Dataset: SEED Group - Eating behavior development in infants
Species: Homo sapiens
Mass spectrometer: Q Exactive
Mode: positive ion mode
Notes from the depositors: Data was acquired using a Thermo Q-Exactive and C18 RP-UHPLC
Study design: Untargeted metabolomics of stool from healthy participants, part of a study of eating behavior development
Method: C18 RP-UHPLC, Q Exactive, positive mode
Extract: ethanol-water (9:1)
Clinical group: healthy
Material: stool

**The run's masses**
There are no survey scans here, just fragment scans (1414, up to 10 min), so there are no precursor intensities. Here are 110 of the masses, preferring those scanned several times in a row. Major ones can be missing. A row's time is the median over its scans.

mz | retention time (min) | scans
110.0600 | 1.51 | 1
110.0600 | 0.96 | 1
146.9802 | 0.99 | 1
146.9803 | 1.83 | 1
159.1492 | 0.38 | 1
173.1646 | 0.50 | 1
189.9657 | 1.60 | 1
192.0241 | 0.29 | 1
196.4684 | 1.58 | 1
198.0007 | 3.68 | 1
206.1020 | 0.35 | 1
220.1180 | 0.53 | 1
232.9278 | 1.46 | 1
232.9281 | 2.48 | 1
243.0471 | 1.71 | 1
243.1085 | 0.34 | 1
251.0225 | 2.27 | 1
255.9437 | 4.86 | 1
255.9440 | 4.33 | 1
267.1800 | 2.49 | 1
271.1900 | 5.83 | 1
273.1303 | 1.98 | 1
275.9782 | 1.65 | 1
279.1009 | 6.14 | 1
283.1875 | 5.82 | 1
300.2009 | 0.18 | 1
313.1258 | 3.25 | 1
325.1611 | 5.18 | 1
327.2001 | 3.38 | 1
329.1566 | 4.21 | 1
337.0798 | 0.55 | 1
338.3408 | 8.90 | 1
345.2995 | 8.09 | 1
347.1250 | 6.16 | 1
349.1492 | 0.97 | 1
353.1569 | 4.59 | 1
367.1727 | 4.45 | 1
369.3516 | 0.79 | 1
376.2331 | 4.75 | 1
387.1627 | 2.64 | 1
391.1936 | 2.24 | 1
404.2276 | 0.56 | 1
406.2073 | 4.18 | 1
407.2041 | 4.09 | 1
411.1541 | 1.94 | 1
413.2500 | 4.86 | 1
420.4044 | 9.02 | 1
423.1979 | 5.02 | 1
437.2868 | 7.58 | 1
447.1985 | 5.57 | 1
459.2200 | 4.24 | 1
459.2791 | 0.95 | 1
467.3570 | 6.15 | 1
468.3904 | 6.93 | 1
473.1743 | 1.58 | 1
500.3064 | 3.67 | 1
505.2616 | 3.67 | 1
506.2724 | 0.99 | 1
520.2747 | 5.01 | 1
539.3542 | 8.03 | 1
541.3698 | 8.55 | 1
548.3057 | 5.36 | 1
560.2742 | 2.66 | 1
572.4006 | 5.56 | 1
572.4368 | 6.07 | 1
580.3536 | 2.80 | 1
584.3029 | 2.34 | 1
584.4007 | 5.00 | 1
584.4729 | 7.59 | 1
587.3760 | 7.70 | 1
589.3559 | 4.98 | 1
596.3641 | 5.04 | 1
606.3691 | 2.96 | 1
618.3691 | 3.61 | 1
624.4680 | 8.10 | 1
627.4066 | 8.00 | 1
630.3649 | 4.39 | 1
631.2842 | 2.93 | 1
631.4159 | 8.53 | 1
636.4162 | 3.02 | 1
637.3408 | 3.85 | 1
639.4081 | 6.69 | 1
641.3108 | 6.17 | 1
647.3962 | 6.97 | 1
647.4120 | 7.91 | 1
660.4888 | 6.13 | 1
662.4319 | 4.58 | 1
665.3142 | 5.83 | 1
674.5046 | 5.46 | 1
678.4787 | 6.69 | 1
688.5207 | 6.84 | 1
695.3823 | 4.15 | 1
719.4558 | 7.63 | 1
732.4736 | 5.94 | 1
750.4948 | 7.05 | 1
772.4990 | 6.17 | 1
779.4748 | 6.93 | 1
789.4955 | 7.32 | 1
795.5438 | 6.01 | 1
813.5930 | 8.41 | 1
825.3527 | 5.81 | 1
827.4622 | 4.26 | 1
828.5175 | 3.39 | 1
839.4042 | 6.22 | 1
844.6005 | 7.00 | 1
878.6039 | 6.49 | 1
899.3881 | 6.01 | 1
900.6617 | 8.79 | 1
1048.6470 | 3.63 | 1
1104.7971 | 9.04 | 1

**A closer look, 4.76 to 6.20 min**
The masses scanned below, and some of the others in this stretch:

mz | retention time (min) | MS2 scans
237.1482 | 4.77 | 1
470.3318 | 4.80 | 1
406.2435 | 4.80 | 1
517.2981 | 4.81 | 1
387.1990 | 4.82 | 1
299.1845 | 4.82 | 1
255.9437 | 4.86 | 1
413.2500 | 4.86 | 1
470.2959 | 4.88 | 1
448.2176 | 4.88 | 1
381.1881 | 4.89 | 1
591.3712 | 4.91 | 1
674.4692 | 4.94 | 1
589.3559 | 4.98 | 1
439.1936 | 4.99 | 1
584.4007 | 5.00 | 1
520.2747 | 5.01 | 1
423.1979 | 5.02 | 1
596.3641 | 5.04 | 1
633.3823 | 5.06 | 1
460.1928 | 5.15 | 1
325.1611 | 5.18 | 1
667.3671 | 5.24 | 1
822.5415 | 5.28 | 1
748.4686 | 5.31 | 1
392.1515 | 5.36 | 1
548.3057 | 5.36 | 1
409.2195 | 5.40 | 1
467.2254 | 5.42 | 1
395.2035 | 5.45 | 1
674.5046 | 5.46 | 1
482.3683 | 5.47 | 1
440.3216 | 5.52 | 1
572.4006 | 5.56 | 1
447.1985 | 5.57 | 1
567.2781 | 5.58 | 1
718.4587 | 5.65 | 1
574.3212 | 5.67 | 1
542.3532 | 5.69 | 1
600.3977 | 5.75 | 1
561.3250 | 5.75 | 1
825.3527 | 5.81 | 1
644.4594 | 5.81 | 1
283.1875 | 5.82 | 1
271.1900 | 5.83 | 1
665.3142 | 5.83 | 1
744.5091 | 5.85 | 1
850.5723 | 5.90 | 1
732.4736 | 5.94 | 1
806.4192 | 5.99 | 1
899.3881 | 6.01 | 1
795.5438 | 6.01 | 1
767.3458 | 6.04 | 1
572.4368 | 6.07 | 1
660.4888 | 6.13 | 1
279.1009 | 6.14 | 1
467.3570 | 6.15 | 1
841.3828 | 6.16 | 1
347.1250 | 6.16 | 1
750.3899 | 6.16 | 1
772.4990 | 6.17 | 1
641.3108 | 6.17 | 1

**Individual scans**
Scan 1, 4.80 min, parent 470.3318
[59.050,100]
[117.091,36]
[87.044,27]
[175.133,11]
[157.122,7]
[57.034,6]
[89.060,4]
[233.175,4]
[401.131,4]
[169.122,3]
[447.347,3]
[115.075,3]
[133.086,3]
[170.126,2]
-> Tentative composition C22H48NO9+. Estimated probability 0.72.
Peak assignments: 233.175 C12H25O4+ | 175.133 C9H19O3+ | 157.122 C9H17O2+ | 117.091 C6H13O2+ | 89.060 C4H9O2+ | 87.044 C4H7O2+ | 59.050 C3H7O+ | 57.034 C3H5O+

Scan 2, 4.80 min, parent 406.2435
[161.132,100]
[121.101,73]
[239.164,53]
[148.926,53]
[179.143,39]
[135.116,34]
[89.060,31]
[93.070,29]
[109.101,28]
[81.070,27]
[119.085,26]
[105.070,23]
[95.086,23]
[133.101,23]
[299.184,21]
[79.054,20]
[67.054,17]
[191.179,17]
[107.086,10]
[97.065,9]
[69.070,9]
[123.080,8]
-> Ion C19H36NO8+, likely [M+NH4]+ of C19H32O8; structure open. A better scan would help confirm this. Estimated probability 0.92.
Peak assignments: 299.184 C16H27O5+ (loss of C3H9NO3) | 239.164 C14H23O3+ (loss of C5H13NO5) | 191.179 C14H23+ | 179.143 C12H19O+ | 161.132 C12H17+ | 135.116 C10H15+ | 123.080 C8H11O+ | 121.101 C9H13+ | 119.085 C9H11+ | 109.101 C8H13+ | 107.086 C8H11+ | 105.070 C8H9+ | 97.065 C6H9O+ | 95.086 C7H11+ | 93.070 C7H9+ | 89.060 C4H9O2+ | 81.070 C6H9+ | 79.054 C6H7+ | 69.070 C5H9+ | 67.054 C5H7+

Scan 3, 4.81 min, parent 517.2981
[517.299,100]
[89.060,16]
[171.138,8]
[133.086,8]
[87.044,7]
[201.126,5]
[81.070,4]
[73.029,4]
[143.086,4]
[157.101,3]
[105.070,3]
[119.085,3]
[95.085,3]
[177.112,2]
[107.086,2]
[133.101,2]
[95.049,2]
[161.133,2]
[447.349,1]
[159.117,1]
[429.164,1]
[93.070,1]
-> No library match. Formula: undetermined. Small ions: 171.138 C10H19O2+, 159.117 C12H15+, 157.101 C12H13+, 143.086 C11H11+, 119.085 C9H11+, 107.086 C8H11+, 105.070 C8H9+, 95.085 C7H11+, 95.049 C6H7O+, 93.070 C7H9+, 89.060 C4H9O2+, 87.044 C4H7O2+, 81.070 C6H9+, 73.029 C3H5O2+. Possible markers: 89.060 (polyethylene glycol unit).

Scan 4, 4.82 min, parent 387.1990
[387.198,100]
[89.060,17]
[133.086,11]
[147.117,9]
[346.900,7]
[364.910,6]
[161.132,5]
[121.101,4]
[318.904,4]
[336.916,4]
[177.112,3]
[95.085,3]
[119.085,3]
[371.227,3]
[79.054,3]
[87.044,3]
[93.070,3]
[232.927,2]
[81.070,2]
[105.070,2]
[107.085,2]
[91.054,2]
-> Tentative composition C17H32NaO8+. Another ion of the same compound would help confirm this. Estimated probability 0.75.
Peak assignments: 387.198 precursor | 177.112 C8H17O4+ | 161.132 C12H17+ | 147.117 C11H15+ | 121.101 C9H13+ | 119.085 C9H11+ | 107.085 C8H11+ | 105.070 C8H9+ | 95.085 C7H11+ | 93.070 C7H9+ | 91.054 C7H7+ | 89.060 C4H9O2+ | 87.044 C4H7O2+ | 81.070 C6H9+ | 79.054 C6H7+

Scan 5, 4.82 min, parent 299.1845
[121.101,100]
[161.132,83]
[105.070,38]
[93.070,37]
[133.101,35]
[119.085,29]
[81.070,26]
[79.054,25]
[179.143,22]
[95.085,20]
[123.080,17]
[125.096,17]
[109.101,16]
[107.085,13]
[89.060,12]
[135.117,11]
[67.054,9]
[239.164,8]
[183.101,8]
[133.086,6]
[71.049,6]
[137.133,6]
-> Ion C16H27O5+, likely [M+H]+ of C16H26O5; structure open. Estimated probability 0.75.
Peak assignments: 239.164 C14H23O3+ (loss of C2H4O2) | 183.101 C10H15O3+ (loss of C6H12O2) | 179.143 C12H19O+ (loss of C4H8O4) | 161.132 C12H17+ (loss of C4H10O5) | 137.133 C10H17+ (loss of C6H10O5) | 135.117 C10H15+ (loss of C6H12O5) | 125.096 C8H13O+ (loss of C8H14O4) | 123.080 C8H11O+ (loss of C8H16O4) | 121.101 C9H13+ (loss of C7H14O5) | 119.085 C9H11+ (loss of C7H16O5) | 109.101 C8H13+ (loss of C8H14O5) | 107.085 C8H11+ (loss of C8H16O5) | 105.070 C8H9+ (loss of C8H18O5) | 95.085 C7H11+ | 93.070 C7H9+ | 89.060 C4H9O2+ | 81.070 C6H9+ | 79.054 C6H7+ | 71.049 C4H7O+ | 67.054 C5H7+

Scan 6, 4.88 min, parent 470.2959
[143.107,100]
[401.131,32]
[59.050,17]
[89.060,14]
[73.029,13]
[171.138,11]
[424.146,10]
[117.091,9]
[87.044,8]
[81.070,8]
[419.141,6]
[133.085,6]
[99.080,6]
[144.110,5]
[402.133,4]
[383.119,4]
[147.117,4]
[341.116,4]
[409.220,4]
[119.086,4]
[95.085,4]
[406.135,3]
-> Ion C21H44NO10+, likely [M+NH4]+ of C21H40O10; structure open. Estimated probability 0.89.
Peak assignments: 171.138 C10H19O2+ | 147.117 C11H15+ | 143.107 C8H15O2+ | 117.091 C6H13O2+ | 99.080 C6H11O+ | 89.060 C4H9O2+ | 87.044 C4H7O2+ | 81.070 C6H9+ | 73.029 C3H5O2+ | 59.050 C3H7O+
Structure candidates for C21H40O10 [M+NH4]+, most likely first: CCCCCC(=O)OCCOCCOCCOCCOCCOCCOCCC(=O)O, p=0.10 | CCCCCC(=O)OCCOCCOCCOCCOCCOCCOCC(=O)OC, p=0.06 | none of these, p=0.84

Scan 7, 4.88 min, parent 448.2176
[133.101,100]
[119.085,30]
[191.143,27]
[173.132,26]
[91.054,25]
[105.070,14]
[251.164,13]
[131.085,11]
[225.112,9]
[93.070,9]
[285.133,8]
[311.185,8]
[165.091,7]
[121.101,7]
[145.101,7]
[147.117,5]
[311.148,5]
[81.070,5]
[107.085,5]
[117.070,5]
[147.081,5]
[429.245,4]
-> Ion C20H34NO10+, likely [M+NH4]+ of C20H30O10; structure open. Estimated probability 0.81.
Peak assignments: 311.185 C17H27O5+ (loss of C3H7NO5) | 311.148 C16H23O6+ (loss of C4H11NO4) | 285.133 C14H21O6+ (loss of C6H13NO4) | 251.164 C15H23O3+ (loss of C5H11NO7) | 225.112 C12H17O4+ | 191.143 C13H19O+ | 173.132 C13H17+ | 165.091 C10H13O2+ | 147.117 C11H15+ | 147.081 C10H11O+ | 145.101 C11H13+ | 131.085 C10H11+ | 121.101 C9H13+ | 119.085 C9H11+ | 117.070 C9H9+ | 107.085 C8H11+ | 105.070 C8H9+ | 93.070 C7H9+ | 91.054 C7H7+ | 81.070 C6H9+
Structure candidates for C20H30O10 [M+NH4]+, most likely first: CC(=O)OC(C)CC(CC(CC1CC(OC(C)=O)CC(=O)O1)OC(C)=O)OC(C)=O, p=0.29 | CC(=O)OCC1C(COC(C)=O)C(COC(C)=O)C(COC(C)=O)C1COC(C)=O, p=0.03 | none of these, p=0.68

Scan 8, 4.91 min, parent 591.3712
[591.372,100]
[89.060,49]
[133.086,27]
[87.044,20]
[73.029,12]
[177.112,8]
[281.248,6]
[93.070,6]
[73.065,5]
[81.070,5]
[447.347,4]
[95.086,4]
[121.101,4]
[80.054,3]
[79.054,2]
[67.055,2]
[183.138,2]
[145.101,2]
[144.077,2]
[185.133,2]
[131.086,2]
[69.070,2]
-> Ion C28H56NaO11+, likely [M+Na]+ of C28H56O11; structure open. Estimated probability 0.92. Likely class: Fatty Acyls. Another ion of the same compound would help confirm this.
Peak assignments: 591.372 precursor | 281.248 C18H33O2+ | 185.133 C14H17+ | 183.138 C11H19O2+ | 177.112 C8H17O4+ | 145.101 C11H13+ | 131.086 C10H11+ | 121.101 C9H13+ | 95.086 C7H11+ | 93.070 C7H9+ | 89.060 C4H9O2+ | 87.044 C4H7O2+ | 81.070 C6H9+ | 79.054 C6H7+ | 73.065 C4H9O+ | 73.029 C3H5O2+ | 69.070 C5H9+ | 67.055 C5H7+

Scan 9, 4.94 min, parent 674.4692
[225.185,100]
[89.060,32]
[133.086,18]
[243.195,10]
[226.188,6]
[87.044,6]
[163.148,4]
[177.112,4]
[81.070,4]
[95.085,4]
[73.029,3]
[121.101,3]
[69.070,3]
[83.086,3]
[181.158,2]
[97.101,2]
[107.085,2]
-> Ion C32H68NO13+, likely [M+NH4]+ of C32H64O13; structure open. Estimated probability 0.98. Likely class: Fatty Acyls.
Peak assignments: 243.195 C14H27O3+ | 225.185 C14H25O2+ | 163.148 C12H19+ | 89.060 C4H9O2+ | 87.044 C4H7O2+
Structure candidates for C32H64O13 [M+NH4]+, most likely first: O=C(CCCCCCCCCCCO)OCCOCCOCCOCCOCCOCCOCCOCCOCCOCCO (in silico), p=0.12 | O=C(O)CCCCCCCCCCCOCCOCCOCCOCCOCCOCCOCCOCCOCCOCCO (in silico), p=0.03 | none of these, p=0.85

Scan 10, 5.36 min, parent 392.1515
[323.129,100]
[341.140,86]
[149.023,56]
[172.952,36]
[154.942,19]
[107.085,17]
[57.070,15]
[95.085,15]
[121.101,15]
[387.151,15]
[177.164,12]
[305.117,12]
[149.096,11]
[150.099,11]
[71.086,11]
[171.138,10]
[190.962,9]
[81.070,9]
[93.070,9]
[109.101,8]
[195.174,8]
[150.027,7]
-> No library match. Formula: undetermined. Small ions: 171.138 C10H19O2+, 149.096 C10H13O+, 121.101 C9H13+, 109.101 C8H13+, 107.085 C8H11+, 95.085 C7H11+, 93.070 C7H9+, 81.070 C6H9+, 71.086 C5H11+, 57.070 C4H9+.

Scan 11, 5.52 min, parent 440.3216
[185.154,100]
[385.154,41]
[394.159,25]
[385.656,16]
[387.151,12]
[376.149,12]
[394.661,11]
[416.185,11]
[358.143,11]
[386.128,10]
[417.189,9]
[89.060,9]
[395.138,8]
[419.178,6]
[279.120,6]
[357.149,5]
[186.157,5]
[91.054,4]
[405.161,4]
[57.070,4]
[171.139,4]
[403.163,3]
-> Tentatively CCCCCCCCC(=O)OCCOCCOCCOCCOCCOCCO or a related isomer (C21H42O8, [M+NH4]+). Much of the strong signal is not assigned to this ion.

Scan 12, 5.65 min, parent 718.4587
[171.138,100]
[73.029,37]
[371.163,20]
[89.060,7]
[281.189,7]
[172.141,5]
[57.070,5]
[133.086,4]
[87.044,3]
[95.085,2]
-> Ion C33H68NO15+, likely [M+NH4]+ of C33H64O15; structure open. Estimated probability 0.94.
Peak assignments: 281.189 C20H25O+ | 171.138 C10H19O2+ | 89.060 C4H9O2+ | 73.029 C3H5O2+ | 57.070 C4H9+

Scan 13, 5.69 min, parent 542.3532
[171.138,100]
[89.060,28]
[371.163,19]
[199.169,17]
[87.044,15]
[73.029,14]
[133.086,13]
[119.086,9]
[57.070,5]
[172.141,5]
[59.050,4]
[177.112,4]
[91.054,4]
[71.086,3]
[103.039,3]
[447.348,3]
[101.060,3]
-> Ion C25H52NO11+, likely [M+NH4]+ of C25H48O11; structure open. Estimated probability 0.97.
Peak assignments: 199.169 C12H23O2+ | 177.112 C8H17O4+ | 171.138 C10H19O2+ | 119.086 C9H11+ | 89.060 C4H9O2+ | 87.044 C4H7O2+ | 73.029 C3H5O2+ | 59.050 C3H7O+ | 57.070 C4H9+
Structure candidates for C25H48O11 [M+NH4]+, most likely first: CCCCCCCC(=O)OCCOCCOCCOCCOCCOCCOCCOCCC(=O)O, p=0.17 | CCCCCCCC(=O)OCCOCCOCCOCCOCCOCCOCCOCC(=O)OC, p=0.13 | CCCCC(CC)C(=O)OCCOCCOCCOCCOCCOCCOCCOCCC(=O)O, p=0.07 | none of these, p=0.63

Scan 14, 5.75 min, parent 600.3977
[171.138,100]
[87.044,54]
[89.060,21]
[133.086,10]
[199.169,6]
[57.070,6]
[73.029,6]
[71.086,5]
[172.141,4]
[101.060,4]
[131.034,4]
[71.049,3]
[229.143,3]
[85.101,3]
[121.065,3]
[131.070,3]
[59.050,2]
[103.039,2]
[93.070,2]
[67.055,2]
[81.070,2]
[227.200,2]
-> Ion C28H58NO12+, likely [M+NH4]+ of C28H54O12; structure open. Estimated probability 0.93. Likely class: Fatty Acyls.
Peak assignments: 199.169 C12H23O2+ | 171.138 C10H19O2+ | 101.060 C5H9O2+ | 89.060 C4H9O2+ | 87.044 C4H7O2+ | 73.029 C3H5O2+ | 71.086 C5H11+ | 57.070 C4H9+
Structure candidates for C28H54O12 [M+NH4]+, most likely first: CCCCCCCC(=O)OCCOCCOCCOCCOCCOCCOCCOCCOCCOC(C)=O, p=0.10 | CCCCCCCC(=O)OCCOCCOCCOCCOCCOCCOCCOCCOCCC(=O)OC, p=0.09 | CCCCC(CC)C(=O)OCCOCCOCCOCCOCCOCCOCCOCCOCCOC(C)=O, p=0.05 | none of these, p=0.76

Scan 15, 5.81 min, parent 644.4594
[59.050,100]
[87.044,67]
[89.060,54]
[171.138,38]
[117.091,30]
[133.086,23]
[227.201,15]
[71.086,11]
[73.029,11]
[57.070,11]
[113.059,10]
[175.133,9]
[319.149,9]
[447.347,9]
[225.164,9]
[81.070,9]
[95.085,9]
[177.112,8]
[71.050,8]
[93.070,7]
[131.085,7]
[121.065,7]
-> Ion C31H66NO12+, likely [M+NH4]+ of C31H62O12; structure open. Estimated probability 0.91.
Peak assignments: 227.201 C14H27O2+ | 225.164 C17H21+ | 177.112 C8H17O4+ | 175.133 C9H19O3+ | 171.138 C10H19O2+ | 131.085 C10H11+ | 121.065 C8H9O+ | 117.091 C6H13O2+ | 113.059 C6H9O2+ | 95.085 C7H11+ | 93.070 C7H9+ | 89.060 C4H9O2+ | 87.044 C4H7O2+ | 81.070 C6H9+ | 73.029 C3H5O2+ | 71.086 C5H11+ | 71.050 C4H7O+ | 59.050 C3H7O+ | 57.070 C4H9+

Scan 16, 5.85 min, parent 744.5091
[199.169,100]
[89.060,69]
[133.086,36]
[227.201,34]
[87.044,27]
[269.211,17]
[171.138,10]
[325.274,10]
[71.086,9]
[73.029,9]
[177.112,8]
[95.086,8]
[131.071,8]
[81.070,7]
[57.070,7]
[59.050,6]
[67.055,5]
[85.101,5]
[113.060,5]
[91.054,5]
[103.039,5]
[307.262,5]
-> Tentative composition C36H74NO14+. Estimated probability 0.65.
Peak assignments: 325.274 C20H37O3+ | 307.262 C20H35O2+ | 269.211 C16H29O3+ | 227.201 C14H27O2+ | 199.169 C12H23O2+ | 177.112 C8H17O4+ | 171.138 C10H19O2+ | 131.071 C6H11O3+ | 113.060 C6H9O2+ | 103.039 C4H7O3+ | 95.086 C7H11+ | 91.054 C7H7+ | 89.060 C4H9O2+ | 87.044 C4H7O2+ | 85.101 C6H13+ | 81.070 C6H9+ | 73.029 C3H5O2+ | 71.086 C5H11+ | 67.055 C5H7+ | 59.050 C3H7O+ | 57.070 C4H9+
Structure candidates for C36H70O14 [M+NH4]+, most likely first: CCCCCCCCCC(=O)OCCOCCOCCOCCOCCOCCOCCOCCOCCOCCOCCOC(=O)CCC, p=0.14 | C=COCCOCCOCCOCCOCCOCCOCCOCCOCCOCCOCCOCCOC(=O)CCCCCCCCC, p=0.07 | CCCCCCCCCC(=O)OCCOCCOCCOCCOCCOCCOCCOCCOCCOCCOCC(=O)OC(C)(C)C, p=0.04 | CCCCCCCCCCCC(=O)OCCOCCOCCOCCOCCOCCOCCOCCOCCOCCOCCOC(C)=O, p=0.04 | CCCCCCCCCCCC(=O)OCCOCCOCCOCCOCCOCCOCCOCCOCCOCCOCCC(=O)OC, p=0.03 | none of these, p=0.68

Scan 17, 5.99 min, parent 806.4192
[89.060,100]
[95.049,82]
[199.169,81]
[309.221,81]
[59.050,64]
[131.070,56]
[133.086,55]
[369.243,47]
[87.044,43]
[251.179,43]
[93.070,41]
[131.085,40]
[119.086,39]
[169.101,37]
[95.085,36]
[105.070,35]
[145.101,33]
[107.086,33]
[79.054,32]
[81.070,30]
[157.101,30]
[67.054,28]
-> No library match. Formula: undetermined. Small ions: 169.101 C13H13+, 157.101 C12H13+, 145.101 C11H13+, 131.085 C10H11+, 131.070 C6H11O3+, 119.086 C9H11+, 107.086 C8H11+, 105.070 C8H9+, 95.085 C7H11+, 95.049 C6H7O+, 93.070 C7H9+, 89.060 C4H9O2+, 87.044 C4H7O2+, 81.070 C6H9+, 79.054 C6H7+, 67.054 C5H7+, 59.050 C3H7O+. Possible markers: 89.060 (polyethylene glycol unit).

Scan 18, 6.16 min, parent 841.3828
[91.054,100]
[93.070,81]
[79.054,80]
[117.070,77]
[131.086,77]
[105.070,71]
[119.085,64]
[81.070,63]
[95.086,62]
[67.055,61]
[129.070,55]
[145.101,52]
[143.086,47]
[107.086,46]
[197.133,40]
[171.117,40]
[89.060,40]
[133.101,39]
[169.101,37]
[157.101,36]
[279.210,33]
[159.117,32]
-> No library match. Formula: undetermined. Small ions: 171.117 C13H15+, 169.101 C13H13+, 159.117 C12H15+, 157.101 C12H13+, 145.101 C11H13+, 143.086 C11H11+, 131.086 C10H11+, 129.070 C10H9+, 119.085 C9H11+, 117.070 C9H9+, 107.086 C8H11+, 105.070 C8H9+, 95.086 C7H11+, 93.070 C7H9+, 91.054 C7H7+, 89.060 C4H9O2+, 81.070 C6H9+, 79.054 C6H7+, 67.055 C5H7+. Possible markers: 91.054 (benzyl or tropylium), 89.060 (polyethylene glycol unit).

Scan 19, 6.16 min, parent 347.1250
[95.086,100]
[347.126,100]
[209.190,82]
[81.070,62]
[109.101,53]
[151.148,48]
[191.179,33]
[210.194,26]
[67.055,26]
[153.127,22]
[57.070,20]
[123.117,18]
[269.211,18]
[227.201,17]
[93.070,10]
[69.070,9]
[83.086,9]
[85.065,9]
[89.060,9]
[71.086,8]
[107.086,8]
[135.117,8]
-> Tentative composition C20H20NaO4+. Estimated probability 0.53.
Peak assignments: 347.126 precursor | 135.117 C10H15+ | 123.117 C9H15+ | 109.101 C8H13+ | 107.086 C8H11+ | 95.086 C7H11+ | 93.070 C7H9+ | 85.065 C5H9O+ | 83.086 C6H11+ | 81.070 C6H9+ | 71.086 C5H11+ | 69.070 C5H9+ | 67.055 C5H7+ | 57.070 C4H9+

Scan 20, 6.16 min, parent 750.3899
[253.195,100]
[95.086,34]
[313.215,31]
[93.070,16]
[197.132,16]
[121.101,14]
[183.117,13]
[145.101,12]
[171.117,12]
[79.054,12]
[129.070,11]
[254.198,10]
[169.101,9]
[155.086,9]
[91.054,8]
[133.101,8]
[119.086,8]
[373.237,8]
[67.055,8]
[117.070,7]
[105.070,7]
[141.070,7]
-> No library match. Ranked ion formulas (unconfirmed): C35H60NO16+ 0.75. The first would be C35H56O16 as [M+NH4]+. Assuming C35H60NO16+: peaks explained: 373.237 C23H33O4+, 313.215 C21H29O2+, 253.195 C19H25+, 197.132 C15H17+, 183.117 C14H15+, 171.117 C13H15+, 169.101 C13H13+, 155.086 C12H11+, 145.101 C11H13+, 141.070 C11H9+, 129.070 C10H9+, 121.101 C9H13+, 119.086 C9H11+, 117.070 C9H9+, 105.070 C8H9+, 95.086 C7H11+, 93.070 C7H9+, 91.054 C7H7+, 79.054 C6H7+, 67.055 C5H7+.

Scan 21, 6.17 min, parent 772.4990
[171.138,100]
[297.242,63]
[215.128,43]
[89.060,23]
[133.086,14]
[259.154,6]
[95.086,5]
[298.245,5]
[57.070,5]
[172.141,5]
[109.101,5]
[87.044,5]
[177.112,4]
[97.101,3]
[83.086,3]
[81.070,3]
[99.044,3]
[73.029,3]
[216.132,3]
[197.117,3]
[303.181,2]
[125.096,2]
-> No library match. Formula: undetermined. Small ions: 171.138 C10H19O2+, 95.086 C7H11+, 89.060 C4H9O2+. Possible markers: 89.060 (polyethylene glycol unit).

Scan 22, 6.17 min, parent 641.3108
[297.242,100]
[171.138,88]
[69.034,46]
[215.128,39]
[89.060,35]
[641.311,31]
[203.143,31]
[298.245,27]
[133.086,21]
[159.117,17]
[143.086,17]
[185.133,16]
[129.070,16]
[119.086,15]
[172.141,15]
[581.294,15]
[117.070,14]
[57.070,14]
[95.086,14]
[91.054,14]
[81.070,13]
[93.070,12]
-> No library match. Ranked ion formulas (unconfirmed): C39H45O8+ 0.46. Small ions: 171.138 C10H19O2+, 159.117 C12H15+, 143.086 C11H11+, 129.070 C10H9+, 119.086 C9H11+, 117.070 C9H9+, 95.086 C7H11+, 93.070 C7H9+, 91.054 C7H7+, 89.060 C4H9O2+, 81.070 C6H9+, 69.034 C4H5O+, 57.070 C4H9+. Possible markers: 89.060 (polyethylene glycol unit).

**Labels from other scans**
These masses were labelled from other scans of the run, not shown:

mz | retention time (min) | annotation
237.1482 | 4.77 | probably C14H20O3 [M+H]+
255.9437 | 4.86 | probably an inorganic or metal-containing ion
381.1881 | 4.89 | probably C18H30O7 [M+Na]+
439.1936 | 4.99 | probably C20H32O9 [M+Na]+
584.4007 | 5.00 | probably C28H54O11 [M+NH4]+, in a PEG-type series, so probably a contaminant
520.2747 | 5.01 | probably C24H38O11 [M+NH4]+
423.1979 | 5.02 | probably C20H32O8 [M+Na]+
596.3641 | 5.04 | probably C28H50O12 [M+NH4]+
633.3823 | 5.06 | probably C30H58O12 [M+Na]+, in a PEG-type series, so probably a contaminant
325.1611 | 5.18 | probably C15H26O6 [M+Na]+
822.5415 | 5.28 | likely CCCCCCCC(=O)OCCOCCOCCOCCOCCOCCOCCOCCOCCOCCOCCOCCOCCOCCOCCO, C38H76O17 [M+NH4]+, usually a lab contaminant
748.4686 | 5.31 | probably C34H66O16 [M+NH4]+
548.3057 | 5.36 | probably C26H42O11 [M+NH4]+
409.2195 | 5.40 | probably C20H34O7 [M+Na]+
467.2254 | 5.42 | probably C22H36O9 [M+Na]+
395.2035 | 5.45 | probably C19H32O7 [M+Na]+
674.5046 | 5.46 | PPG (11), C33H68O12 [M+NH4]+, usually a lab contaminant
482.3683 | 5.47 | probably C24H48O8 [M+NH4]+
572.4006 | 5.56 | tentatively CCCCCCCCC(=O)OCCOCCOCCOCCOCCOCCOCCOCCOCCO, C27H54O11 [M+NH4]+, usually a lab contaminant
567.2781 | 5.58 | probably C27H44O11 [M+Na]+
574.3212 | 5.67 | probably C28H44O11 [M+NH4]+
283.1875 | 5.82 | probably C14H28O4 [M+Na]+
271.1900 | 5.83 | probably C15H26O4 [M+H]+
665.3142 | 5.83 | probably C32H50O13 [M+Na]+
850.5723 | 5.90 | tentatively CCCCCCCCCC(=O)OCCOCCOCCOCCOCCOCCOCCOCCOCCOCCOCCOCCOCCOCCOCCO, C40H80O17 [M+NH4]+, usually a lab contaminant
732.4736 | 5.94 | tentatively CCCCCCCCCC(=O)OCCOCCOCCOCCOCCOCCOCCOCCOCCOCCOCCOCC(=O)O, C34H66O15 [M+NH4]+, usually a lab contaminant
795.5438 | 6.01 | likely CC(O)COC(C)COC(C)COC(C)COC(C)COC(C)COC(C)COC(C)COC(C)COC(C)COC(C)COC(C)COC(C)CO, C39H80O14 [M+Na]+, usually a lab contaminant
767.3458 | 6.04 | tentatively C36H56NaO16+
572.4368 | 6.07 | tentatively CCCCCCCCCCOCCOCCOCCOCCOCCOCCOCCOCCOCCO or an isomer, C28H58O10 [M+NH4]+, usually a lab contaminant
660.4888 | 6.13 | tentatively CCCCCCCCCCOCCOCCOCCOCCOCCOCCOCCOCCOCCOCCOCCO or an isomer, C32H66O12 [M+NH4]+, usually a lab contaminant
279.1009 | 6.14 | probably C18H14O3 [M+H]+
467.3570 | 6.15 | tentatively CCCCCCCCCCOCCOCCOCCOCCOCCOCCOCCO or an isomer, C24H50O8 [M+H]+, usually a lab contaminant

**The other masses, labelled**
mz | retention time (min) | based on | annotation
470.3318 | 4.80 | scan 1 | tentatively C22H48NO9+
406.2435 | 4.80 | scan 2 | probably C19H32O8 [M+NH4]+
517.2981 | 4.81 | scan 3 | unlabelled
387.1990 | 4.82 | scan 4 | tentatively C17H32NaO8+
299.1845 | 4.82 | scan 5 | probably C16H26O5 [M+H]+
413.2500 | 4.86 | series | probably an ethoxylated polymer, one of a series with steps of C2H4O
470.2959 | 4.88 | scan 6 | probably C21H40O10 [M+NH4]+
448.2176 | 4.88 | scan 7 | probably C20H30O10 [M+NH4]+
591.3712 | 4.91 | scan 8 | probably C28H56O11 [M+Na]+
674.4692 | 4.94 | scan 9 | probably C32H64O13 [M+NH4]+
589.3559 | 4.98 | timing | probably [M+Na]+ of the molecule that gives 584.4007 (C28H54O11), in a PEG-type series, so probably a contaminant
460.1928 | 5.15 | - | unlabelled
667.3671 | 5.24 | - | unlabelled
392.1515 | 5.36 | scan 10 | unlabelled
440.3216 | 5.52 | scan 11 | tentatively CCCCCCCCC(=O)OCCOCCOCCOCCOCCOCCO or an isomer, C21H42O8 [M+NH4]+ (the spectrum may be mixed), usually a lab contaminant
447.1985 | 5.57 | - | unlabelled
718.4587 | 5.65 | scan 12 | probably C33H64O15 [M+NH4]+
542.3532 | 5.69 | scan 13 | probably C25H48O11 [M+NH4]+
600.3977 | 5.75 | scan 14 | probably C28H54O12 [M+NH4]+
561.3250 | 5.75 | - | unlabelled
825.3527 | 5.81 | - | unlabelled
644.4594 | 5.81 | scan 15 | probably C31H62O12 [M+NH4]+
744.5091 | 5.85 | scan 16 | tentatively C36H74NO14+
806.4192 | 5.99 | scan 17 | unlabelled
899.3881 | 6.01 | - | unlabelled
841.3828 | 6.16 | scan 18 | unlabelled
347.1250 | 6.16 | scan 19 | tentatively C20H20NaO4+
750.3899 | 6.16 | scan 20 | unlabelled
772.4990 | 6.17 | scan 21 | unlabelled
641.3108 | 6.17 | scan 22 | unlabelled

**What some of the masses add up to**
- At 5.00 min, 2 masses probably come from one molecule, C28H54O11, in a PEG-type series, so probably a contaminant: 584.4007 [M+NH4]+ and 589.3559 [M+Na]+.